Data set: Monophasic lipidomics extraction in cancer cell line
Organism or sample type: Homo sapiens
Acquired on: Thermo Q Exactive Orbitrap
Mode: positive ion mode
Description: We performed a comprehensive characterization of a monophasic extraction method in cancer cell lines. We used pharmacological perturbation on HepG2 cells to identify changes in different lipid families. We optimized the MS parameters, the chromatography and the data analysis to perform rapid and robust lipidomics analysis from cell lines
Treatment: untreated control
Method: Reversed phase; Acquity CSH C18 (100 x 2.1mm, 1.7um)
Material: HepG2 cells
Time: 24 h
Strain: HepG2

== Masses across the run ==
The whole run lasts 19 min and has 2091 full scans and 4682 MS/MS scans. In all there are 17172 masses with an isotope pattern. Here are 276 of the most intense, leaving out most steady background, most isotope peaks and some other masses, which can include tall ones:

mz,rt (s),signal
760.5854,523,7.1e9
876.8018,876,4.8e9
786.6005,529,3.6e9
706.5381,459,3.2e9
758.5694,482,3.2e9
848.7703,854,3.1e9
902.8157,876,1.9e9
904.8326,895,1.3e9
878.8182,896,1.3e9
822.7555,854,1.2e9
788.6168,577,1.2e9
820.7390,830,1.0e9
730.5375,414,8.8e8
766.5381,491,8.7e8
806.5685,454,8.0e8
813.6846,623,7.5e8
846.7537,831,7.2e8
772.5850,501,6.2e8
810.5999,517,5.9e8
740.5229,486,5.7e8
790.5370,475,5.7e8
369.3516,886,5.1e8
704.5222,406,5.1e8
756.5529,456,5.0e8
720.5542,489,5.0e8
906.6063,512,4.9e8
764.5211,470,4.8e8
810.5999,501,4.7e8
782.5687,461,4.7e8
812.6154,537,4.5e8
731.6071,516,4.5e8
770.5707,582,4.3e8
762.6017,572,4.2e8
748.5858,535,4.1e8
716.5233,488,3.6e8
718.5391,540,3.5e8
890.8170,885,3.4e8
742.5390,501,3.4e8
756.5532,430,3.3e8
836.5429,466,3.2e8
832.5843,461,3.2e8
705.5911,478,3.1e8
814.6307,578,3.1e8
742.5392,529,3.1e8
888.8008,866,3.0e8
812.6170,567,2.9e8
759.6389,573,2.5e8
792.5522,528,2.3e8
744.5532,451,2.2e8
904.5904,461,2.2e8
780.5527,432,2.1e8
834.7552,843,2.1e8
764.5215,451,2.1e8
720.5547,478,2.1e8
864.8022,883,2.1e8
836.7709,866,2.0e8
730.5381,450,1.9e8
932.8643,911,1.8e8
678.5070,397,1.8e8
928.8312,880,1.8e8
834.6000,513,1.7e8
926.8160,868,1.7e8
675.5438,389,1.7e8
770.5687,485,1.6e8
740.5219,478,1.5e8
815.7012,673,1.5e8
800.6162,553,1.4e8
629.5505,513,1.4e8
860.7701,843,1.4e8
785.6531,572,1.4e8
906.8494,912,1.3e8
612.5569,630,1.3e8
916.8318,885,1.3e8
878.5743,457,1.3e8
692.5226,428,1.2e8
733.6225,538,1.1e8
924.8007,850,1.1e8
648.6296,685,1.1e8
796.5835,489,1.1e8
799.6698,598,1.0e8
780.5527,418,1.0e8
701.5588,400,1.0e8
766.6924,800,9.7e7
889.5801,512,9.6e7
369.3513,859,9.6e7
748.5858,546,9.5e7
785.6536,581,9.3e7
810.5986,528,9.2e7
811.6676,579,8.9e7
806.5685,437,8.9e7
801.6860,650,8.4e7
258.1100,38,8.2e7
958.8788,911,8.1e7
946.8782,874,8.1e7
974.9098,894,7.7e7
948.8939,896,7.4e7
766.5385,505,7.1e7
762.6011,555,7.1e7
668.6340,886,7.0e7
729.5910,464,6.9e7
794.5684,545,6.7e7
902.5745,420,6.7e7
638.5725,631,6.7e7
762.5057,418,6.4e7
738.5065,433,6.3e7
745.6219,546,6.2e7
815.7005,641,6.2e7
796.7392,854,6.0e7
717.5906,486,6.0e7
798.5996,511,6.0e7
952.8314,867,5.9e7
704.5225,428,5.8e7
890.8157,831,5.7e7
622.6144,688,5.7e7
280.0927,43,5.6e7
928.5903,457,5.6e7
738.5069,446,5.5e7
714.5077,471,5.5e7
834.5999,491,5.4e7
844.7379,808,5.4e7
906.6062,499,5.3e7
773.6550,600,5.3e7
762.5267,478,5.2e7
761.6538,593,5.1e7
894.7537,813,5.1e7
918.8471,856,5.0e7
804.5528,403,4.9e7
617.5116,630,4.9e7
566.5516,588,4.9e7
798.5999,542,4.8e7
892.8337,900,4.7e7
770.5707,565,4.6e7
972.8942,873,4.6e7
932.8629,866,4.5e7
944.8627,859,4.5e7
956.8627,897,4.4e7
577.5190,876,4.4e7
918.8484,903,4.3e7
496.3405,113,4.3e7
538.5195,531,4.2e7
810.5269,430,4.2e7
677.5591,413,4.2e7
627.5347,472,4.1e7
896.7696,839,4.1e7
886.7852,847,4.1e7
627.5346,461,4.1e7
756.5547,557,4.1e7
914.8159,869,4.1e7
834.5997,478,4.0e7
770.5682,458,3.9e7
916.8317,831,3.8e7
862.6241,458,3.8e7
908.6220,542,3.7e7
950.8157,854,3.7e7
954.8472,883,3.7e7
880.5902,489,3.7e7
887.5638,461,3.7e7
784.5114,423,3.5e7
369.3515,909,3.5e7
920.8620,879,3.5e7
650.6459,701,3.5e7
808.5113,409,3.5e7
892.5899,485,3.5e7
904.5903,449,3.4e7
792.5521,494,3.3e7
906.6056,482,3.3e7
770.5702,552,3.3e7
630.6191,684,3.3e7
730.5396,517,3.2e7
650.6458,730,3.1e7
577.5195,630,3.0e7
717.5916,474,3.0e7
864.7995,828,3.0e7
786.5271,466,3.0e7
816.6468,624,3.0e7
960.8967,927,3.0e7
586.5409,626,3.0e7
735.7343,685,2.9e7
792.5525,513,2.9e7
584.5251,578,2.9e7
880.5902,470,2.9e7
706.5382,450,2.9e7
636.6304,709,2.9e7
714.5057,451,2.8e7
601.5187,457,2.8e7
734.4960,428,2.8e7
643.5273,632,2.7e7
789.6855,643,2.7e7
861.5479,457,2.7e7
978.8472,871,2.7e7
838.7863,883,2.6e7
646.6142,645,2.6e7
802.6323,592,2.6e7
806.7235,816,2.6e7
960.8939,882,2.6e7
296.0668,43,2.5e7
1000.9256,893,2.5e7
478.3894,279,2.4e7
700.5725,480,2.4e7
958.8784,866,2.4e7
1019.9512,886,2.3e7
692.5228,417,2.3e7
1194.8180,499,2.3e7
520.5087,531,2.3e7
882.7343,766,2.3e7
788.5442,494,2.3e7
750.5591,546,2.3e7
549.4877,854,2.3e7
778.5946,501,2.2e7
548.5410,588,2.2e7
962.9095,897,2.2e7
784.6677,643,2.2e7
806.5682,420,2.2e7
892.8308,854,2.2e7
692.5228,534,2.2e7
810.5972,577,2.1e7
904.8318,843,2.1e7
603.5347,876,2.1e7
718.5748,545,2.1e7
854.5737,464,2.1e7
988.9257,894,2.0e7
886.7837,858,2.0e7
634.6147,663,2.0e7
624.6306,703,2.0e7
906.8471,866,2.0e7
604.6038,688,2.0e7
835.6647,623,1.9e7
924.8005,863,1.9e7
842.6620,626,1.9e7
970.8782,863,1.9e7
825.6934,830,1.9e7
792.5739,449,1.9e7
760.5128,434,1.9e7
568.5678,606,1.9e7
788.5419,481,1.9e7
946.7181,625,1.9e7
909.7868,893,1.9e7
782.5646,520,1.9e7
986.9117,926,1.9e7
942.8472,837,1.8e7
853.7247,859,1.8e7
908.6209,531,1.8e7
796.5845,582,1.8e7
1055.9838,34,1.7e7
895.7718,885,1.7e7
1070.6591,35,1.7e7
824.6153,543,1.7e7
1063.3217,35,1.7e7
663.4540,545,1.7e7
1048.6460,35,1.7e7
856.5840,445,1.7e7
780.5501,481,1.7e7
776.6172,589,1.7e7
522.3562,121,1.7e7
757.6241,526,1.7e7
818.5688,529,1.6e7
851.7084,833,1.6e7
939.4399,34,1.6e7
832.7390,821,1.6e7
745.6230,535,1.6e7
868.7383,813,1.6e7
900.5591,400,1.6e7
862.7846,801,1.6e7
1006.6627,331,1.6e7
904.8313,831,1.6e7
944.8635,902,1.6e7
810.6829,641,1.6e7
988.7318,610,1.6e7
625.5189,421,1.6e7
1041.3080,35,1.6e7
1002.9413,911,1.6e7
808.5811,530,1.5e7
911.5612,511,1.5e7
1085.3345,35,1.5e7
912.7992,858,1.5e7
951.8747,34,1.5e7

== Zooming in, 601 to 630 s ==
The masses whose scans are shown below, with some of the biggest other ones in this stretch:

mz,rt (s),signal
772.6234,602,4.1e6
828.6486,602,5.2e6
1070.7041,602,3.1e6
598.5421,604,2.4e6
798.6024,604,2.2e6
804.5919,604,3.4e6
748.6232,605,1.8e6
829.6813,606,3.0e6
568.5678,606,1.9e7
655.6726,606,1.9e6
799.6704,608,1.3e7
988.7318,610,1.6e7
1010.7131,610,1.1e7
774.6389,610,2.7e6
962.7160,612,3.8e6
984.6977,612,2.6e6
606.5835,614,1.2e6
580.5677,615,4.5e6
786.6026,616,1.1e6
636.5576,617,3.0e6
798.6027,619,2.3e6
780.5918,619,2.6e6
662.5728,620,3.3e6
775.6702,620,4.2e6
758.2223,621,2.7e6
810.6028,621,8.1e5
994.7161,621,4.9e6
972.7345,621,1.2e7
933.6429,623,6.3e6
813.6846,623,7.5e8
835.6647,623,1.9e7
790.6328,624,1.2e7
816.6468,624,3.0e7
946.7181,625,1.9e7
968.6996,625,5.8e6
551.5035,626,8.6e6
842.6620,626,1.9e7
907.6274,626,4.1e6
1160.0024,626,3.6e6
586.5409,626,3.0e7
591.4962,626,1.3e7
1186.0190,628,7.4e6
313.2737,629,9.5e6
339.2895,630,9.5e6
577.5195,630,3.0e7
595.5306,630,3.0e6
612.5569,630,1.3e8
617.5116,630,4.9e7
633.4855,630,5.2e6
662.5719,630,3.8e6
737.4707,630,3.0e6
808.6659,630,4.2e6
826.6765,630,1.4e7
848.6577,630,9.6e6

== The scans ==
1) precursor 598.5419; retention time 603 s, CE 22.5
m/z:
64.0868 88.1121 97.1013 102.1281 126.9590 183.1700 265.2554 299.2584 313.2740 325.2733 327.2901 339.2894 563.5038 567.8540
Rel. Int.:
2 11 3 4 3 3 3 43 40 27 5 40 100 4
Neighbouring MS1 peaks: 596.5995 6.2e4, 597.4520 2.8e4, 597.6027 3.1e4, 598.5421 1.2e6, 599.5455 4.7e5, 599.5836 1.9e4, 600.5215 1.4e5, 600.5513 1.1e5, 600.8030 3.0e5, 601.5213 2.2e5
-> Ion formula C36H72NO5+; adduct and structure open. Confidence 1.00. Class: Glycerolipids.
Peak formulas, by exact mass: 299.2584: C18H35O3+; 313.2740: C19H37O3+; 325.2733: C20H37O3+; 327.2901: C20H39O3+; 339.2894: C21H39O3+; 563.5038: C36H67O4+

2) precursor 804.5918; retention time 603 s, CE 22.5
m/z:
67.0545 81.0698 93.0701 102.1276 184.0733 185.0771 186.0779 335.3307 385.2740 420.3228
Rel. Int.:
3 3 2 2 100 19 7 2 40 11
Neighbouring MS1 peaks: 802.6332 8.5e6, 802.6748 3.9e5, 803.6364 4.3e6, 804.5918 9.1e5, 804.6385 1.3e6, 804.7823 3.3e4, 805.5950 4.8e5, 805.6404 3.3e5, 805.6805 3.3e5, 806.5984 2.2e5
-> Likely formula C47H82NO7P ([M+H]+, ion C47H83NO7P+). Confidence 0.93. Class: Glycerophospholipids.
Peak formulas, by exact mass: 184.0733: C5H15NO4P+; 385.2740: C25H37O3+; 420.3228: C22H47NO4P+

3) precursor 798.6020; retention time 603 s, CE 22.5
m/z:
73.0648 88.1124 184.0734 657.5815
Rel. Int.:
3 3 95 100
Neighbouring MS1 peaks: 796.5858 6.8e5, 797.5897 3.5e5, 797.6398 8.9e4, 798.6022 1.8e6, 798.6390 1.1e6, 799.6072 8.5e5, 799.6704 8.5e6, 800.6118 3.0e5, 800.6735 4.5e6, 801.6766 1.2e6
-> Ion formula C45H85NO8P+; adduct and structure open. Confidence 1.00. Class: Glycerophospholipids.
Peak formulas, by exact mass: 184.0734: C5H15NO4P+; 657.5815: C43H77O4+

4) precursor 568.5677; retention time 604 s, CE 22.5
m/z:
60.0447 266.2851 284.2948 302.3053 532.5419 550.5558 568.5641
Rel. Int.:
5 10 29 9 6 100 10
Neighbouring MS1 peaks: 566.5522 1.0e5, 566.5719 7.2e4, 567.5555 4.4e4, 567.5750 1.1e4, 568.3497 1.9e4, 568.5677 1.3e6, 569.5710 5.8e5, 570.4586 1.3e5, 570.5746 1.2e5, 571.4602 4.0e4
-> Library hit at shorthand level: Cer 36:0;O2 | C36H73NO3 | [M+H]+. Compound class: ceramide.
Peak formulas, by exact mass: 60.0447: C2H6NO+; 266.2851: C18H36N+; 284.2948: C18H38NO+; 302.3053: C18H40NO2+; 550.5558: C36H72NO2+; 568.5641: C36H74NO3+ (precursor)

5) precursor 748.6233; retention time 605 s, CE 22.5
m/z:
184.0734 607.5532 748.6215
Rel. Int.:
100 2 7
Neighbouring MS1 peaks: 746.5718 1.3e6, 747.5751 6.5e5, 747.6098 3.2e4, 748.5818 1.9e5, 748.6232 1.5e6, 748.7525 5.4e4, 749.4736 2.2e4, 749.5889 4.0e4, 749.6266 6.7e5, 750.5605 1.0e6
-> [M+H]+ of PC O-34:0, C42H86NO7P (rule-based lipid annotation).
Peak formulas, by exact mass: 184.0734: C5H15NO4P+; 748.6215: C42H87NO7P+ (precursor)

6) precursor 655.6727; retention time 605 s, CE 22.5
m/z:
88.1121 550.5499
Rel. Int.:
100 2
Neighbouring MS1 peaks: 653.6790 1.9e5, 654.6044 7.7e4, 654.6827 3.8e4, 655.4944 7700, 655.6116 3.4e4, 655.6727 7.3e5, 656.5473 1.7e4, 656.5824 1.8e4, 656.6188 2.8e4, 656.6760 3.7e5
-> Fragments with one fitting formula: 88.1121 C5H14N+. Formula candidates: C41H87N2O3+, score 0.25. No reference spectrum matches.

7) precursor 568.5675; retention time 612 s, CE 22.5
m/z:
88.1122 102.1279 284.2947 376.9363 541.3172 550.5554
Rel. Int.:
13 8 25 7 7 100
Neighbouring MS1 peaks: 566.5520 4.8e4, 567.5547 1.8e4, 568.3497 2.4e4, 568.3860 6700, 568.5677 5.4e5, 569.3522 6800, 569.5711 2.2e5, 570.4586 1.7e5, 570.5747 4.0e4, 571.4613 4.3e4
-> Likely formula C36H73NO3 ([M+H]+, ion C36H74NO3+). Confidence 0.96. Class: Sphingolipids.
Peak formulas, by exact mass: 88.1122: C5H14N+; 102.1279: C6H16N+; 284.2947: C18H38NO+; 550.5554: C36H72NO2+

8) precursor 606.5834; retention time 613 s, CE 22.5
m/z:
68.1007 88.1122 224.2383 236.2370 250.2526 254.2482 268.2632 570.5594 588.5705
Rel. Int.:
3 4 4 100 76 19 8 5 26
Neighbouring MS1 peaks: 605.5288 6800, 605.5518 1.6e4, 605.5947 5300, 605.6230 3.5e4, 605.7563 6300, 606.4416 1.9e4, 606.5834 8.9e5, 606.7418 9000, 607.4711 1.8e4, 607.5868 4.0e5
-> A weak lead: Cer 39:2;O2, C39H75NO3, [M+H]+. Confidence 0.54.
Peak formulas, by exact mass: 88.1122: C5H14N+; 224.2383: C15H30N+; 236.2370: C16H30N+; 250.2526: C17H32N+; 254.2482: C16H32NO+; 268.2632: C17H34NO+; 570.5594: C39H72NO+; 588.5705: C39H74NO2+

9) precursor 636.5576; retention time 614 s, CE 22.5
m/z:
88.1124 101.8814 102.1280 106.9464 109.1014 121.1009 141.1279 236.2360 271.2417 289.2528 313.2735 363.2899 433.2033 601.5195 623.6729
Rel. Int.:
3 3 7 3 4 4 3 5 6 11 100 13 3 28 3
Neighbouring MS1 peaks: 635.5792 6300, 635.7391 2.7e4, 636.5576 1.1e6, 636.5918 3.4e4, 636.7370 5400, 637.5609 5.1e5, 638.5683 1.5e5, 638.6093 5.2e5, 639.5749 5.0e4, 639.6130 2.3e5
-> Lipid: DG 16:0_20:3 (C39H70O5, [M+NH4]+).
Peak formulas, by exact mass: 102.1280: C6H16N+; 236.2360: C16H30N+; 271.2417: C20H31+; 289.2528: C20H33O+; 313.2735: C19H37O3+; 363.2899: C23H39O3+; 601.5195: C39H69O4+

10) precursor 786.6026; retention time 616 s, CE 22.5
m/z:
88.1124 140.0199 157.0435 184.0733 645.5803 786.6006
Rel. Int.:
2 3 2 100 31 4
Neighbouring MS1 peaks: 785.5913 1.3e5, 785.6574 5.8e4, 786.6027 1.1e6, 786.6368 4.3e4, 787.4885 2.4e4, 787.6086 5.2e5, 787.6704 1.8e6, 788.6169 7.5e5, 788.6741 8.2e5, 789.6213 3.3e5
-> Ion formula C44H85NO8P+; adduct and structure open. Confidence 1.00. Class: Glycerophospholipids.
Peak formulas, by exact mass: 184.0733: C5H15NO4P+; 645.5803: C42H77O4+; 786.6006: C44H85NO8P+ (precursor)

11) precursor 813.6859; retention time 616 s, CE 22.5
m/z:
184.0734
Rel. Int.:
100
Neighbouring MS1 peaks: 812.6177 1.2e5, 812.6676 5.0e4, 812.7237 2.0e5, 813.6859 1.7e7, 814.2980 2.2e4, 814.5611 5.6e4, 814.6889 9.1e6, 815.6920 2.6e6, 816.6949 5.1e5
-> Lipid SM 42:2;O2 (C47H93N2O6P, [M+H]+); chains and positions are not fixed. Confidence 0.95.
Peak formulas, by exact mass: 184.0734: C5H15NO4P+

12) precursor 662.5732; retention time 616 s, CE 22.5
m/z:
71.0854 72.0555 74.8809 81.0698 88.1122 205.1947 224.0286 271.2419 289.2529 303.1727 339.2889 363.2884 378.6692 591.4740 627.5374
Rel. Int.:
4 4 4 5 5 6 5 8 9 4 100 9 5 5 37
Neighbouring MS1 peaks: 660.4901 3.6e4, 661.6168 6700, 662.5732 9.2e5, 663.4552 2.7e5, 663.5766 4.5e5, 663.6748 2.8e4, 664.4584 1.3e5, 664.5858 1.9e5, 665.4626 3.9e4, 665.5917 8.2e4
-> [M+NH4]+ of DG 18:1_20:3, C41H72O5 (rule-based lipid annotation). Chain lengths come from the fragments; sn-positions and double-bond positions are open.
Peak formulas, by exact mass: 81.0698: C6H9+; 88.1122: C5H14N+; 205.1947: C15H25+; 271.2419: C20H31+; 289.2529: C20H33O+; 339.2889: C21H39O3+; 363.2884: C23H39O3+; 627.5374: C41H71O4+

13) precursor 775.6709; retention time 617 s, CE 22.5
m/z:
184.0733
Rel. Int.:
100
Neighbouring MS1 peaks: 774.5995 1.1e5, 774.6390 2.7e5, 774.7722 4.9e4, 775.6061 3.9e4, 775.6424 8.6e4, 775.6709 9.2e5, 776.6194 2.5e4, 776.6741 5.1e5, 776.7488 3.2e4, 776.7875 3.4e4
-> Likely formula C44H91N2O6P ([M+H]+, ion C44H92N2O6P+). Confidence 0.92. Class: Sphingolipids. A better scan would help confirm this.
Peak formulas, by exact mass: 184.0733: C5H15NO4P+

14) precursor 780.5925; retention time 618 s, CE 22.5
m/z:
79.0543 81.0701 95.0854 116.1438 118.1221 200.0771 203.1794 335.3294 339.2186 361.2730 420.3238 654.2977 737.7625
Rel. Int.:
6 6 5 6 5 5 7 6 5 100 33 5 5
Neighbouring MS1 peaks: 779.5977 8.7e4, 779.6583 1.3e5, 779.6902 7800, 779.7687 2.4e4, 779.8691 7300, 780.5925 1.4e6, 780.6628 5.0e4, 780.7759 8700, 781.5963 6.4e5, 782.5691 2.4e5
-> Ion formula C45H83NO7P+; adduct and structure open. Confidence 1.00. Class: Glycerophospholipids.
Peak formulas, by exact mass: 79.0543: C6H7+; 81.0701: C6H9+; 95.0854: C7H11+; 116.1438: C7H18N+; 118.1221: C6H16NO+; 203.1794: C15H23+; 335.3294: C23H43O+; 361.2730: C23H37O3+

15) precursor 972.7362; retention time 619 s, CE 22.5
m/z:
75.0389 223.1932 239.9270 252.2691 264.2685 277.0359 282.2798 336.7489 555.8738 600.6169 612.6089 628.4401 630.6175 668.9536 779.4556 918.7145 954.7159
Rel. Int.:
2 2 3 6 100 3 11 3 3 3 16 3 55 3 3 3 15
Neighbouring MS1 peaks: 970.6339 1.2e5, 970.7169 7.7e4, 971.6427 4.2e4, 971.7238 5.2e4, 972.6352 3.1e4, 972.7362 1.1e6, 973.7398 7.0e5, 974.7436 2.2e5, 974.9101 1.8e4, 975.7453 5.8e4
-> Likely formula C54H101NO13 ([M+H]+, ion C54H102NO13+). Confidence 0.96. Class: Sphingolipids.
Peak formulas, by exact mass: 252.2691: C17H34N+; 264.2685: C18H34N+; 282.2798: C18H36NO+; 612.6089: C42H78NO+; 630.6175: C42H80NO2+

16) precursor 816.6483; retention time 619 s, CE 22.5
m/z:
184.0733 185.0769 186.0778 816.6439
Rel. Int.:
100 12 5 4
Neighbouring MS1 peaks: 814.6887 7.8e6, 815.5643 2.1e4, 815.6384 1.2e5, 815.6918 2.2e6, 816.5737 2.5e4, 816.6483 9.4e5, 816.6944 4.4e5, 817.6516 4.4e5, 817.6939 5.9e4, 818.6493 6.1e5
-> Likely formula C46H90NO8P ([M+H]+, ion C46H91NO8P+). Confidence 1.00. Class: Glycerophospholipids.
Peak formulas, by exact mass: 184.0733: C5H15NO4P+; 816.6439: C46H91NO8P+ (precursor)

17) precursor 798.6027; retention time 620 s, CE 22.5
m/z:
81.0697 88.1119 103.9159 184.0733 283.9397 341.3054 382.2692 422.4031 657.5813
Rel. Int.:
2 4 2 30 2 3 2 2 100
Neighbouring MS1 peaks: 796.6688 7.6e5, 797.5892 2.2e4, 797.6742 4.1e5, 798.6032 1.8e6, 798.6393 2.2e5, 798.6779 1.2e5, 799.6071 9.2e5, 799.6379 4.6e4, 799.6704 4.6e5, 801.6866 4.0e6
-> Ion formula C45H85NO8P+; adduct and structure open. Confidence 0.99. Class: Glycerophospholipids.
Peak formulas, by exact mass: 88.1119: C5H14N+; 184.0733: C5H15NO4P+; 657.5813: C43H77O4+

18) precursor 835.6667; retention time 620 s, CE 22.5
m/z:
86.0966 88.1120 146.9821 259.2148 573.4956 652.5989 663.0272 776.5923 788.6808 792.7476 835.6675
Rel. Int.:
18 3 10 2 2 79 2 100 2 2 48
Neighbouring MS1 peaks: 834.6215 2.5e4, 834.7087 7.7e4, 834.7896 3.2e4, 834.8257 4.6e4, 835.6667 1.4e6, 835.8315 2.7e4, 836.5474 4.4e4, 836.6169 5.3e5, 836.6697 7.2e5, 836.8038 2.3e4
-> Elutes with scan 11, and the two masses fit one molecule, C47H93N2O6P, as [M+H]+ there and [M+Na]+ here. Lipid SM 42:2;O2 (C47H93N2O6P, [M+Na]+); chains and positions are not fixed. Confidence 0.95.
Peak formulas, by exact mass: 86.0966: C5H12N+; 146.9821: C2H5NaO4P+; 776.5923: C44H84NNaO6P+; 835.6675: C47H93N2NaO6P+ (precursor)

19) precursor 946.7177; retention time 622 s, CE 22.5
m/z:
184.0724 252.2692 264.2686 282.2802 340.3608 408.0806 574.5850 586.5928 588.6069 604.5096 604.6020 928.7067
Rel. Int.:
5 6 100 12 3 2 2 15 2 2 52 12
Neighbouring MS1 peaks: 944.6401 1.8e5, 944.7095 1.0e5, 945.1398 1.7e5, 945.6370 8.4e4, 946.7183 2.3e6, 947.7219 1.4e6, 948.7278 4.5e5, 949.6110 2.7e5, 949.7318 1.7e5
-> Likely formula C52H99NO13 ([M+H]+, ion C52H100NO13+). Confidence 1.00. Class: Sphingolipids.
Peak formulas, by exact mass: 252.2692: C17H34N+; 264.2686: C18H34N+; 282.2802: C18H36NO+; 586.5928: C40H76NO+; 604.6020: C40H78NO2+; 928.7067: C52H98NO12+

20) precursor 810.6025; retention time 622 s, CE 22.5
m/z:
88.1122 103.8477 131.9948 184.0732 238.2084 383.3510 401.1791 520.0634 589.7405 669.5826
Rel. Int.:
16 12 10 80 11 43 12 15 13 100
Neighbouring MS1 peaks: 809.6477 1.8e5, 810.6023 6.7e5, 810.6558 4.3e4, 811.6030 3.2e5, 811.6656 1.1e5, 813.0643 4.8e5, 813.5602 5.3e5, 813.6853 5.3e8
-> Ion formula C46H85NO8P+; adduct and structure open. Confidence 0.98. Class: Glycerophospholipids.
Peak formulas, by exact mass: 88.1122: C5H14N+; 184.0732: C5H15NO4P+; 383.3510: C24H47O3+; 669.5826: C44H77O4+

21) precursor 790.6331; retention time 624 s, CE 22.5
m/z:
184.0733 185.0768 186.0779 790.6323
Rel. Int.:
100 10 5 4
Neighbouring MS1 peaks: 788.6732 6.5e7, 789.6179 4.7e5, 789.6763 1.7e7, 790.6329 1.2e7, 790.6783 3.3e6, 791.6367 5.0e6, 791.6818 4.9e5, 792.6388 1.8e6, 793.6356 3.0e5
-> Ion formula C44H89NO8P+; adduct and structure open. Confidence 1.00. Class: Glycerophospholipids.
Peak formulas, by exact mass: 184.0733: C5H15NO4P+; 790.6323: C44H89NO8P+ (precursor)

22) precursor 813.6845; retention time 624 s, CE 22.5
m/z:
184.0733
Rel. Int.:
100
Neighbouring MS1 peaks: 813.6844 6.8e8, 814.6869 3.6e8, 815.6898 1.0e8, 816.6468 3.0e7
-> Lipid SM 42:2;O2 (C47H93N2O6P, [M+H]+); chains and positions are not fixed. Confidence 0.95.
Peak formulas, by exact mass: 184.0733: C5H15NO4P+

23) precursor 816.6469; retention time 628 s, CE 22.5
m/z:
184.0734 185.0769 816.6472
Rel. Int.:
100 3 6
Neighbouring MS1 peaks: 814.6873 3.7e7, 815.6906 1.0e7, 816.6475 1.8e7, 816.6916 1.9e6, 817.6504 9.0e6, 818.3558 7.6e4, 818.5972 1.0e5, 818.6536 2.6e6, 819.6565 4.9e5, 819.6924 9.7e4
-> Likely formula C46H90NO8P ([M+H]+, ion C46H91NO8P+). Confidence 1.00. Class: Glycerophospholipids.
Peak formulas, by exact mass: 184.0734: C5H15NO4P+; 816.6472: C46H91NO8P+ (precursor)

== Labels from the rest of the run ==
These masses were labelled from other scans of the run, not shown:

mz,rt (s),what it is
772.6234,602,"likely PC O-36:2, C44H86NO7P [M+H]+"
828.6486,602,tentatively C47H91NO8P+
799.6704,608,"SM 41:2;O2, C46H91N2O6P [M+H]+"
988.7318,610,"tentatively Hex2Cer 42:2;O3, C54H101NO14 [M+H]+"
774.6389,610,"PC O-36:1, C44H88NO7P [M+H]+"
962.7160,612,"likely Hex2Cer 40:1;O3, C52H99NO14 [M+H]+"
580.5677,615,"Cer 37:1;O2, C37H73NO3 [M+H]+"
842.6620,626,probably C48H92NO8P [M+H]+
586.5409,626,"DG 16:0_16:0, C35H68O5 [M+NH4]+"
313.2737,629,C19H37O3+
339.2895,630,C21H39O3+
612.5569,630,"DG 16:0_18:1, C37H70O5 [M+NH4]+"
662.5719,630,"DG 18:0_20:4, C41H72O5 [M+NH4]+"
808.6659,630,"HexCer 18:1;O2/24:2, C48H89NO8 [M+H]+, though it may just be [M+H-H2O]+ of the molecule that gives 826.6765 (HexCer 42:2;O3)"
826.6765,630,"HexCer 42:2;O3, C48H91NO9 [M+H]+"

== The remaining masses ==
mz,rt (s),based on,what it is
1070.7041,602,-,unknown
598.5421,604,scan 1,C36H72NO5+
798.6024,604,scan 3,C45H85NO8P+
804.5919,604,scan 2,probably C47H82NO7P [M+H]+
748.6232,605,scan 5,"PC O-34:0, C42H86NO7P [M+H]+"
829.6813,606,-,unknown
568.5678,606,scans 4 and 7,"putatively Cer 36:0;O2, C36H73NO3 [M+H]+"
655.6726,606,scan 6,unknown
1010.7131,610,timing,probably [M+Na]+ of the molecule that gives 988.7318 (tentatively Hex2Cer 42:2;O3)
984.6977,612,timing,probably [M+Na]+ of the molecule that gives 962.7160 (likely Hex2Cer 40:1;O3)
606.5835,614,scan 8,"tentatively Cer 39:2;O2, C39H75NO3 [M+H]+"
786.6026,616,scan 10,C44H85NO8P+
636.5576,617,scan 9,"DG 16:0_20:3, C39H70O5 [M+NH4]+"
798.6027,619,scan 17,C45H85NO8P+
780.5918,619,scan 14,C45H83NO7P+
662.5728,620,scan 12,"DG 18:1_20:3, C41H72O5 [M+NH4]+"
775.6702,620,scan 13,probably C44H91N2O6P [M+H]+
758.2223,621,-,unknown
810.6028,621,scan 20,C46H85NO8P+
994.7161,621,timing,probably [M+Na]+ of the molecule that gives 972.7345 (C54H101NO13)
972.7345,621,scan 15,probably C54H101NO13 [M+H]+
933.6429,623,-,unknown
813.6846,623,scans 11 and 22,"SM 42:2;O2, C47H93N2O6P [M+H]+"
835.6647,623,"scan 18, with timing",probably [M+Na]+ of the molecule that gives 813.6846 (SM 42:2;O2)
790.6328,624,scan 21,C44H89NO8P+
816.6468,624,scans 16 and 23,probably C46H90NO8P [M+H]+
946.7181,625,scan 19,probably C52H99NO13 [M+H]+
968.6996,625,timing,probably [M+Na]+ of the molecule that gives 946.7181 (C52H99NO13)
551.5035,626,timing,probably [M+H-H2O]+ of the molecule that gives 586.5409 (DG 16:0_16:0)
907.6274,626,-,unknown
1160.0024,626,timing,probably [2M+Na]+ of the molecule that gives 586.5409 (DG 16:0_16:0)
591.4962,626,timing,probably [M+Na]+ of the molecule that gives 586.5409 (DG 16:0_16:0)
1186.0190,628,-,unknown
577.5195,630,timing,probably [M+H-H2O]+ of the molecule that gives 612.5569 (DG 16:0_18:1)
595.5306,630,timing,probably [M+H]+ of the molecule that gives 612.5569 (DG 16:0_18:1)
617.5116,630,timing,probably [M+Na]+ of the molecule that gives 612.5569 (DG 16:0_18:1)
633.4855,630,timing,probably [M+K]+ of the molecule that gives 612.5569 (DG 16:0_18:1)
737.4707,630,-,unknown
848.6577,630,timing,probably [M+Na]+ of the molecule that gives 826.6765 (HexCer 42:2;O3)

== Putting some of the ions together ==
- At 610 s, 2 masses probably come from one molecule, tentatively Hex2Cer 42:2;O3 (C54H101NO14): 988.7318 [M+H]+ and 1010.7131 [M+Na]+.
- At 612 s, 2 masses probably come from one molecule, likely Hex2Cer 40:1;O3 (C52H99NO14): 962.7160 [M+H]+ and 984.6977 [M+Na]+.
- At 621 s, 2 masses probably come from one molecule, C54H101NO13: 972.7345 [M+H]+ and 994.7161 [M+Na]+.
- At 623 s, 2 masses probably come from one molecule, SM 42:2;O2 (C47H93N2O6P): 813.6846 [M+H]+ and 835.6647 [M+Na]+.
- At 625 s, 2 masses probably come from one molecule, C52H99NO13: 946.7181 [M+H]+ and 968.6996 [M+Na]+.
- At 626 s, 4 masses probably come from one molecule, DG 16:0_16:0 (C35H68O5): 586.5409 [M+NH4]+, 591.4962 [M+Na]+, 551.5035 [M+H-H2O]+ and 1160.0024 [2M+Na]+.
- At 630 s, 5 masses probably come from one molecule, DG 16:0_18:1 (C37H70O5): 612.5569 [M+NH4]+, 595.5306 [M+H]+, 617.5116 [M+Na]+, 633.4855 [M+K]+ and 577.5195 [M+H-H2O]+.
- At 630 s, 2 masses probably come from one molecule, HexCer 42:2;O3 (C48H91NO9): 826.6765 [M+H]+ and 848.6577 [M+Na]+.